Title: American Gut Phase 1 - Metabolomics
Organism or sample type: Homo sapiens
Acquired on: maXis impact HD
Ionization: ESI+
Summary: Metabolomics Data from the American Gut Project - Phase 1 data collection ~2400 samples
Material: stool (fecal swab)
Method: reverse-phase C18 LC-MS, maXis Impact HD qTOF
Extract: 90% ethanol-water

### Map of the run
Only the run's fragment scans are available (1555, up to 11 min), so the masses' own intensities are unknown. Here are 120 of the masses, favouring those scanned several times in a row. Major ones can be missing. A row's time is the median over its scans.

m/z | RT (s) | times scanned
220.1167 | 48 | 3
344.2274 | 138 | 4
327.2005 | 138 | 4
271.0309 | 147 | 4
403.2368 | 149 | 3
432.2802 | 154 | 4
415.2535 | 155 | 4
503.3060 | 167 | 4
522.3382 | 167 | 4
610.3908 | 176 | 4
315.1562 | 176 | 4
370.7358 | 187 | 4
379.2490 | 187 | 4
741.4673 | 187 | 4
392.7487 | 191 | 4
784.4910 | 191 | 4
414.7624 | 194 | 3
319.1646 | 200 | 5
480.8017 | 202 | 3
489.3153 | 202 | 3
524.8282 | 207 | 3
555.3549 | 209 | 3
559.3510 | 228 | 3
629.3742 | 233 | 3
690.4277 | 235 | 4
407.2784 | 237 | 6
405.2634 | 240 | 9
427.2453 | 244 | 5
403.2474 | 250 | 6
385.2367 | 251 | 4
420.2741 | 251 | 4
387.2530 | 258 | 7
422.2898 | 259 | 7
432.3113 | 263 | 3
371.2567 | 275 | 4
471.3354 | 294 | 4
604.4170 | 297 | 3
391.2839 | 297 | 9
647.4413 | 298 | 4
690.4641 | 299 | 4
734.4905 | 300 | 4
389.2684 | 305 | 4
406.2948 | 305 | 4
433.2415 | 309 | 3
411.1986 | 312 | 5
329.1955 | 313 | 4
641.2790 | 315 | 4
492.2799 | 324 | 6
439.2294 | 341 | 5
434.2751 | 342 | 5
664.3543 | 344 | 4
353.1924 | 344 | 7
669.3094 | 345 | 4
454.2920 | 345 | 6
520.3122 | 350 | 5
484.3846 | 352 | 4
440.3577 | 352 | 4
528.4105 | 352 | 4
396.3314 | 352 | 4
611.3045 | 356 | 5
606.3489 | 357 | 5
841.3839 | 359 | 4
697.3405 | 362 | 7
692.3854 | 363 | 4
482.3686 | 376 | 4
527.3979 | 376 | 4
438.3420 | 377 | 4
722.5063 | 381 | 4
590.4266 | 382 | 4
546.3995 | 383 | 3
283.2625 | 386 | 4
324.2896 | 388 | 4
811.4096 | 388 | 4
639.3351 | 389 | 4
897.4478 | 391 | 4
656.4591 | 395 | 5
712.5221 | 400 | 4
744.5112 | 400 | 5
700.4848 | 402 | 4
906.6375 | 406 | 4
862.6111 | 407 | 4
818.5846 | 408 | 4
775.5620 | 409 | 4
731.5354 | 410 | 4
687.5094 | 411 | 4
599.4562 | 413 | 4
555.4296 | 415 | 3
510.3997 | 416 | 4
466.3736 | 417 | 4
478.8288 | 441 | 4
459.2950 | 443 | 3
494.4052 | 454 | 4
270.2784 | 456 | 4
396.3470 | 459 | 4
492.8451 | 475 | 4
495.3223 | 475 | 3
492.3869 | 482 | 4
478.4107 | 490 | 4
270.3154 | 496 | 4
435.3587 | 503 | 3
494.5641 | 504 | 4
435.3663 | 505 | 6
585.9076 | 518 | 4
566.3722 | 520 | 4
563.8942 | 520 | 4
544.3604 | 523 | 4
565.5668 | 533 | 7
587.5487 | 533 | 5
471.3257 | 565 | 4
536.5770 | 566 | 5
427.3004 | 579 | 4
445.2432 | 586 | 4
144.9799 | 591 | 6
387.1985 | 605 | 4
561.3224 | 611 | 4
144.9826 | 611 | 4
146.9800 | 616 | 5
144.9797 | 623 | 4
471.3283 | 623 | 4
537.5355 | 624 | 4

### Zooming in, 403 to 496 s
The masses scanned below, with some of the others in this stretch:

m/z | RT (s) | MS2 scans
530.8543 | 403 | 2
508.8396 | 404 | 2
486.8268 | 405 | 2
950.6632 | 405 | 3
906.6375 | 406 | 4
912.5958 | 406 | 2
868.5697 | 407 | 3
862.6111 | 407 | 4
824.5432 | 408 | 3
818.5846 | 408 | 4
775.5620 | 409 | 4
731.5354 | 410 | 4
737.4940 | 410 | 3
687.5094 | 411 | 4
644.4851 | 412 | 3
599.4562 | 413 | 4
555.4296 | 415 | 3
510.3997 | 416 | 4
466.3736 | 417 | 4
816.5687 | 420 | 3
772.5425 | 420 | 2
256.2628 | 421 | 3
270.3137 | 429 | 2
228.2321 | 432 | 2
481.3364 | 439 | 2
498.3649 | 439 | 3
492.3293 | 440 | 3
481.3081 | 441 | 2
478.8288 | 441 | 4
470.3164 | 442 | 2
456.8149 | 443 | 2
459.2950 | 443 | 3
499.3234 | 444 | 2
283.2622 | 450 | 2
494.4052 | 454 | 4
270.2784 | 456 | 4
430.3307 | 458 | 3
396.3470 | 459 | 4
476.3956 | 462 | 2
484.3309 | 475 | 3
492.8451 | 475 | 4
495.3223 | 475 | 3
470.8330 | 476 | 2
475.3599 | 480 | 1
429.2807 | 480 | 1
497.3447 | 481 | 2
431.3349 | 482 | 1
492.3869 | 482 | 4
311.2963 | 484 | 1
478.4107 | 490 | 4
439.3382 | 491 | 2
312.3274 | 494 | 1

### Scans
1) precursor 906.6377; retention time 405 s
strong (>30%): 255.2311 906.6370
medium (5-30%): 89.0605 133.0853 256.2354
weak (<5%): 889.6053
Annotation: [M+NH4]+ of C44H88O17; probably CCCCCCCCCCCCCC(=O)OCCOCCOCCOCCOCCOCCOCCOCCOCCOCCOCCOCCOCCOCCOCCO or a near isomer. Class: Fatty Acyls.
Fragment ions: m/z 906.6370 C44H92NO17+ (precursor); m/z 255.2311 C16H31O2+; m/z 133.0853 C6H13O3+; m/z 89.0605 C4H9O2+

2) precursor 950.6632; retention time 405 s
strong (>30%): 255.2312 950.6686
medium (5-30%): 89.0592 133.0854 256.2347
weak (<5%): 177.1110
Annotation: [M+NH4]+ of C46H92O18; probably CCCCCCCCCCCCCC(=O)OCCOCCOCCOCCOCCOCCOCCOCCOCCOCCOCCOCCOCCOCCOCCOCCO or a near isomer. Class: Fatty Acyls.
Fragment ions: m/z 950.6686 C46H96NO18+ (precursor); m/z 255.2312 C16H31O2+; m/z 133.0854 C6H13O3+; m/z 89.0592 C4H9O2+

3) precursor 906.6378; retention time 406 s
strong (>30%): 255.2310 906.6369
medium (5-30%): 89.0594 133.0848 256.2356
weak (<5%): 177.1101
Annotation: [M+NH4]+ of C44H88O17; probably CCCCCCCCCCCCCC(=O)OCCOCCOCCOCCOCCOCCOCCOCCOCCOCCOCCOCCOCCOCCOCCO or a near isomer. Class: Fatty Acyls.
Fragment ions: m/z 906.6369 C44H92NO17+ (precursor); m/z 255.2310 C16H31O2+; m/z 133.0848 C6H13O3+; m/z 89.0594 C4H9O2+

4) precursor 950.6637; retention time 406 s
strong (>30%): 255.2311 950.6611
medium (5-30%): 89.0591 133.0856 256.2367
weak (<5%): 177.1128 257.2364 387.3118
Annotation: [M+NH4]+ of C46H92O18; probably CCCCCCCCCCCCCC(=O)OCCOCCOCCOCCOCCOCCOCCOCCOCCOCCOCCOCCOCCOCCOCCOCCO or a near isomer. Class: Fatty Acyls.
Fragment ions: m/z 950.6611 C46H96NO18+ (precursor); m/z 255.2311 C16H31O2+; m/z 177.1128 C8H17O4+; m/z 133.0856 C6H13O3+; m/z 89.0591 C4H9O2+

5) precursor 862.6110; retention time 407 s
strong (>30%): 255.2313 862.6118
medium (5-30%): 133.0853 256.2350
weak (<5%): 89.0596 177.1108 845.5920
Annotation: [M+NH4]+ of C42H84O16; probably CCCCCCCCCCCCCC(=O)OCCOCCOCCOCCOCCOCCOCCOCCOCCOCCOCCOCCOCCOCCO or a near isomer. Class: Fatty Acyls.
Fragment ions: m/z 862.6118 C42H88NO16+ (precursor); m/z 255.2313 C16H31O2+; m/z 133.0853 C6H13O3+; m/z 89.0596 C4H9O2+

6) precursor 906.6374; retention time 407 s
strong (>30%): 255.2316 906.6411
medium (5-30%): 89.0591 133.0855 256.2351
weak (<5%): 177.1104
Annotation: [M+NH4]+ of C44H88O17; probably CCCCCCCCCCCCCC(=O)OCCOCCOCCOCCOCCOCCOCCOCCOCCOCCOCCOCCOCCOCCOCCO or a near isomer. Class: Fatty Acyls.
Fragment ions: m/z 906.6411 C44H92NO17+ (precursor); m/z 255.2316 C16H31O2+; m/z 133.0855 C6H13O3+; m/z 89.0591 C4H9O2+

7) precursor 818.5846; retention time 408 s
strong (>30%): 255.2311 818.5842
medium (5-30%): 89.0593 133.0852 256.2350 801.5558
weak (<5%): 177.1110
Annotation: [M+NH4]+ of C40H80O15; probably CCCCCCCCCCCCCC(=O)OCCOCCOCCOCCOCCOCCOCCOCCOCCOCCOCCOCCOCCO or a near isomer.
Fragment ions: m/z 818.5842 C40H84NO15+ (precursor); m/z 801.5558 C40H81O15+ (loss of NH3); m/z 255.2311 C16H31O2+; m/z 133.0852 C6H13O3+; m/z 89.0593 C4H9O2+

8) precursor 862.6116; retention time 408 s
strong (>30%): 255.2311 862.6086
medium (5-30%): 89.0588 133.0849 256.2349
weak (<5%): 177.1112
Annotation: [M+NH4]+ of C42H84O16; probably CCCCCCCCCCCCCC(=O)OCCOCCOCCOCCOCCOCCOCCOCCOCCOCCOCCOCCOCCOCCO or a near isomer. Class: Fatty Acyls.
Fragment ions: m/z 862.6086 C42H88NO16+ (precursor); m/z 255.2311 C16H31O2+; m/z 177.1112 C8H17O4+; m/z 133.0849 C6H13O3+; m/z 89.0588 C4H9O2+

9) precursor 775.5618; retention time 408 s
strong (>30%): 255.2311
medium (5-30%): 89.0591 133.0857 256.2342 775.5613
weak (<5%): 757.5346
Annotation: Tentative composition C39H81O14+. What was isolated is the M+2 isotope of that ion.

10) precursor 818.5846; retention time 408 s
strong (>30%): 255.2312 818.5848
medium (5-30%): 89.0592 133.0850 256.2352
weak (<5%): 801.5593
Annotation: [M+NH4]+ of C40H80O15; probably CCCCCCCCCCCCCC(=O)OCCOCCOCCOCCOCCOCCOCCOCCOCCOCCOCCOCCOCCO or a near isomer. Class: Fatty Acyls.
Fragment ions: m/z 818.5848 C40H84NO15+ (precursor); m/z 801.5593 C40H81O15+ (loss of NH3); m/z 255.2312 C16H31O2+; m/z 133.0850 C6H13O3+; m/z 89.0592 C4H9O2+

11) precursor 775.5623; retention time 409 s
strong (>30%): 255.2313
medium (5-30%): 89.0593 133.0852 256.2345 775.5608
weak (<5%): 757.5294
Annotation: Tentative composition C39H81O14+. What was isolated is the M+2 isotope of that ion.

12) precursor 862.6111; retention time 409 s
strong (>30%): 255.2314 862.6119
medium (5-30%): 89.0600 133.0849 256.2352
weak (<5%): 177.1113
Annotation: [M+NH4]+ of C42H84O16; probably CCCCCCCCCCCCCC(=O)OCCOCCOCCOCCOCCOCCOCCOCCOCCOCCOCCOCCOCCOCCO or a near isomer. Class: Fatty Acyls.
Fragment ions: m/z 862.6119 C42H88NO16+ (precursor); m/z 255.2314 C16H31O2+; m/z 133.0849 C6H13O3+; m/z 89.0600 C4H9O2+

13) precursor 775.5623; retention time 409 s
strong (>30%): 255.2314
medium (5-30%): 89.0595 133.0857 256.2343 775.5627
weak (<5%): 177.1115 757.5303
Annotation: Tentative composition C39H81O14+. What was isolated is the M+2 isotope of that ion.

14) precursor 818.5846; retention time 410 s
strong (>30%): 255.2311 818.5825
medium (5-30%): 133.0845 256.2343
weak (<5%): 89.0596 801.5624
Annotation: [M+NH4]+ of C40H80O15; probably CCCCCCCCCCCCCC(=O)OCCOCCOCCOCCOCCOCCOCCOCCOCCOCCOCCOCCOCCO or a near isomer. Class: Fatty Acyls.
Fragment ions: m/z 818.5825 C40H84NO15+ (precursor); m/z 255.2311 C16H31O2+; m/z 89.0596 C4H9O2+

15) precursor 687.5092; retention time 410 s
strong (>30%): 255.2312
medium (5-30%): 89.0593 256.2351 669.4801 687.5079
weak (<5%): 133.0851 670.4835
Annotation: Tentative composition C35H73O12+. What was isolated is the M+2 isotope of that ion.

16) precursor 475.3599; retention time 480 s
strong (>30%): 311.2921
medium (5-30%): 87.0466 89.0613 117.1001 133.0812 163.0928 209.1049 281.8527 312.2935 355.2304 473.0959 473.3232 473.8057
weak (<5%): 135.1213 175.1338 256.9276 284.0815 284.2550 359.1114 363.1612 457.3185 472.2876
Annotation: Tentative composition C26H51O7+. A better scan would help confirm this.
Fragment ions: m/z 311.2921 C20H39O2+

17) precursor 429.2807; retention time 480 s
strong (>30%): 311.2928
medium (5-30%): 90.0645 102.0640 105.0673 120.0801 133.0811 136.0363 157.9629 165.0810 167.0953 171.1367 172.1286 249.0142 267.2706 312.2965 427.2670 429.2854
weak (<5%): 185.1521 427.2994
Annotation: Tentative composition C21H42NaO7+. Another ion of the same compound would help confirm this.
Fragment ions: m/z 429.2854 C21H42NaO7+ (precursor); m/z 311.2928 C20H39O2+; m/z 185.1521 C11H21O2+; m/z 171.1367 C10H19O2+

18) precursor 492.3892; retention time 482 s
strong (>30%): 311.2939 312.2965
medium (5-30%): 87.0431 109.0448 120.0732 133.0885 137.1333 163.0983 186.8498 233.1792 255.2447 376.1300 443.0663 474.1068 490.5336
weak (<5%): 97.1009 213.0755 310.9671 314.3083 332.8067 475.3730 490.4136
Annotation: Tentative composition C26H54NO7+. Another ion of the same compound would help confirm this.
Fragment ions: m/z 311.2939 C20H39O2+; m/z 213.0755 C10H13O5+; m/z 97.1009 C7H13+; m/z 87.0431 C4H7O2+

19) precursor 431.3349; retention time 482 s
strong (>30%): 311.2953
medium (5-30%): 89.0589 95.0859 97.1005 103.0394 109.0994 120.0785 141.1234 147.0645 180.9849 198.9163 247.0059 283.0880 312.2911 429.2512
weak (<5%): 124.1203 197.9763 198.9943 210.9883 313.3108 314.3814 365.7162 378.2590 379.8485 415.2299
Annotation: Tentative composition C24H47O6+. A better scan would help confirm this.
Fragment ions: m/z 313.3108 C20H41O2+; m/z 311.2953 C20H39O2+; m/z 147.0645 C6H11O4+; m/z 103.0394 C4H7O3+; m/z 97.1005 C7H13+; m/z 95.0859 C7H11+

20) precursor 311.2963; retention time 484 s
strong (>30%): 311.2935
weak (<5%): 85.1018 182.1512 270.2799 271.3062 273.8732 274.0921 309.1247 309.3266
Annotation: Tentative composition C20H39O2+. A better scan would help confirm this.

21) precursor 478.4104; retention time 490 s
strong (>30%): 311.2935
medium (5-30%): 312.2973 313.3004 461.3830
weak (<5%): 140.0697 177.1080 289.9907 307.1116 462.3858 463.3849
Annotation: Ion formula C26H56NO6+; adduct and structure open. Much of the strong signal is not assigned to this ion.

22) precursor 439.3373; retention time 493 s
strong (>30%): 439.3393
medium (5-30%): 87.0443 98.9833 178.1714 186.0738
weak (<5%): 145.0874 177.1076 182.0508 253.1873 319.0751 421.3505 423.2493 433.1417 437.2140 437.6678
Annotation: Tentative composition C24H48NaO5+. Another ion of the same compound would help confirm this.

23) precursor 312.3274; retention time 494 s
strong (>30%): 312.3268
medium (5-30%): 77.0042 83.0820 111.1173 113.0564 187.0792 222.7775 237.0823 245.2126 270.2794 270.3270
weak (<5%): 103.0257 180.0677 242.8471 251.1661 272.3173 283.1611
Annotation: Tentative composition C20H42NO+. A better scan would help confirm this.

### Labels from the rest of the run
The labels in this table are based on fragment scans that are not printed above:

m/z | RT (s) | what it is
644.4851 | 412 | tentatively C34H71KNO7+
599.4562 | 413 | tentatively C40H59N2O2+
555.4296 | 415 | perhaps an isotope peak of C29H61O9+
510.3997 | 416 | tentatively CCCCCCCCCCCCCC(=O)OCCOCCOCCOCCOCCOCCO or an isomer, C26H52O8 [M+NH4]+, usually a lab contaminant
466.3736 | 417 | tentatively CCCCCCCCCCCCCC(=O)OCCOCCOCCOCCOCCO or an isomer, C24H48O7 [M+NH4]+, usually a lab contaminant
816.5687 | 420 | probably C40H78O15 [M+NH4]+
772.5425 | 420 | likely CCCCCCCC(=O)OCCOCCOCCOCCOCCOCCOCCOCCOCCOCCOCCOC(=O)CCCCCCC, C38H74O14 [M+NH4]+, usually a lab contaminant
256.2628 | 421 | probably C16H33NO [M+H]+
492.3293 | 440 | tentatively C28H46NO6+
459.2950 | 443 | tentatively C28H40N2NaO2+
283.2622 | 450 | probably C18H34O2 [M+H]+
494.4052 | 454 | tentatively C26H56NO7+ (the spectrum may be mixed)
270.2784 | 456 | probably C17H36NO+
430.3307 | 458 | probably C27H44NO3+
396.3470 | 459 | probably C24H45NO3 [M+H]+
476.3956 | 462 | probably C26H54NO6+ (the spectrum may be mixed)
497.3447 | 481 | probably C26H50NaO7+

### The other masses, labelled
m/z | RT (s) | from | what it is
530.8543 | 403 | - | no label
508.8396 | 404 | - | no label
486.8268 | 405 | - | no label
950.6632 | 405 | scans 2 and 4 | likely CCCCCCCCCCCCCC(=O)OCCOCCOCCOCCOCCOCCOCCOCCOCCOCCOCCOCCOCCOCCOCCOCCO or an isomer, C46H92O18 [M+NH4]+, usually a lab contaminant
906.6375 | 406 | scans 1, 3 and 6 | likely CCCCCCCCCCCCCC(=O)OCCOCCOCCOCCOCCOCCOCCOCCOCCOCCOCCOCCOCCOCCOCCO or an isomer, C44H88O17 [M+NH4]+, usually a lab contaminant
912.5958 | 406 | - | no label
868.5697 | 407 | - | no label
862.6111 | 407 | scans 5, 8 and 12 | likely CCCCCCCCCCCCCC(=O)OCCOCCOCCOCCOCCOCCOCCOCCOCCOCCOCCOCCOCCOCCO or an isomer, C42H84O16 [M+NH4]+, usually a lab contaminant
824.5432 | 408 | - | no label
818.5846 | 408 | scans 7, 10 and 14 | likely CCCCCCCCCCCCCC(=O)OCCOCCOCCOCCOCCOCCOCCOCCOCCOCCOCCOCCOCCO or an isomer, C40H80O15 [M+NH4]+, usually a lab contaminant
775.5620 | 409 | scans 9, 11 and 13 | perhaps an isotope peak of C39H81O14+
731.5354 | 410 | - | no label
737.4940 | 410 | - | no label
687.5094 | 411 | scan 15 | perhaps an isotope peak of C35H73O12+
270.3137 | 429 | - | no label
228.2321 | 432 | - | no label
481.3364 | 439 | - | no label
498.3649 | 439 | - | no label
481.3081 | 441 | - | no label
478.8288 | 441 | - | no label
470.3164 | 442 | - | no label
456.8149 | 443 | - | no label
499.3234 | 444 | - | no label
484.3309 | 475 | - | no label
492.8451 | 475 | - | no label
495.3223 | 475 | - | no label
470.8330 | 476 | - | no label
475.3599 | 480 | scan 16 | tentatively C26H51O7+
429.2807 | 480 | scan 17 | tentatively C21H42NaO7+
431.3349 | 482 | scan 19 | tentatively C24H47O6+
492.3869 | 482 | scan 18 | tentatively C26H54NO7+
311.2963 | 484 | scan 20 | tentatively C20H39O2+
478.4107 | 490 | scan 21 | probably C26H56NO6+ (the spectrum may be mixed)
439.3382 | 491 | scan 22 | tentatively C24H48NaO5+
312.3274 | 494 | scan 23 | tentatively C20H42NO+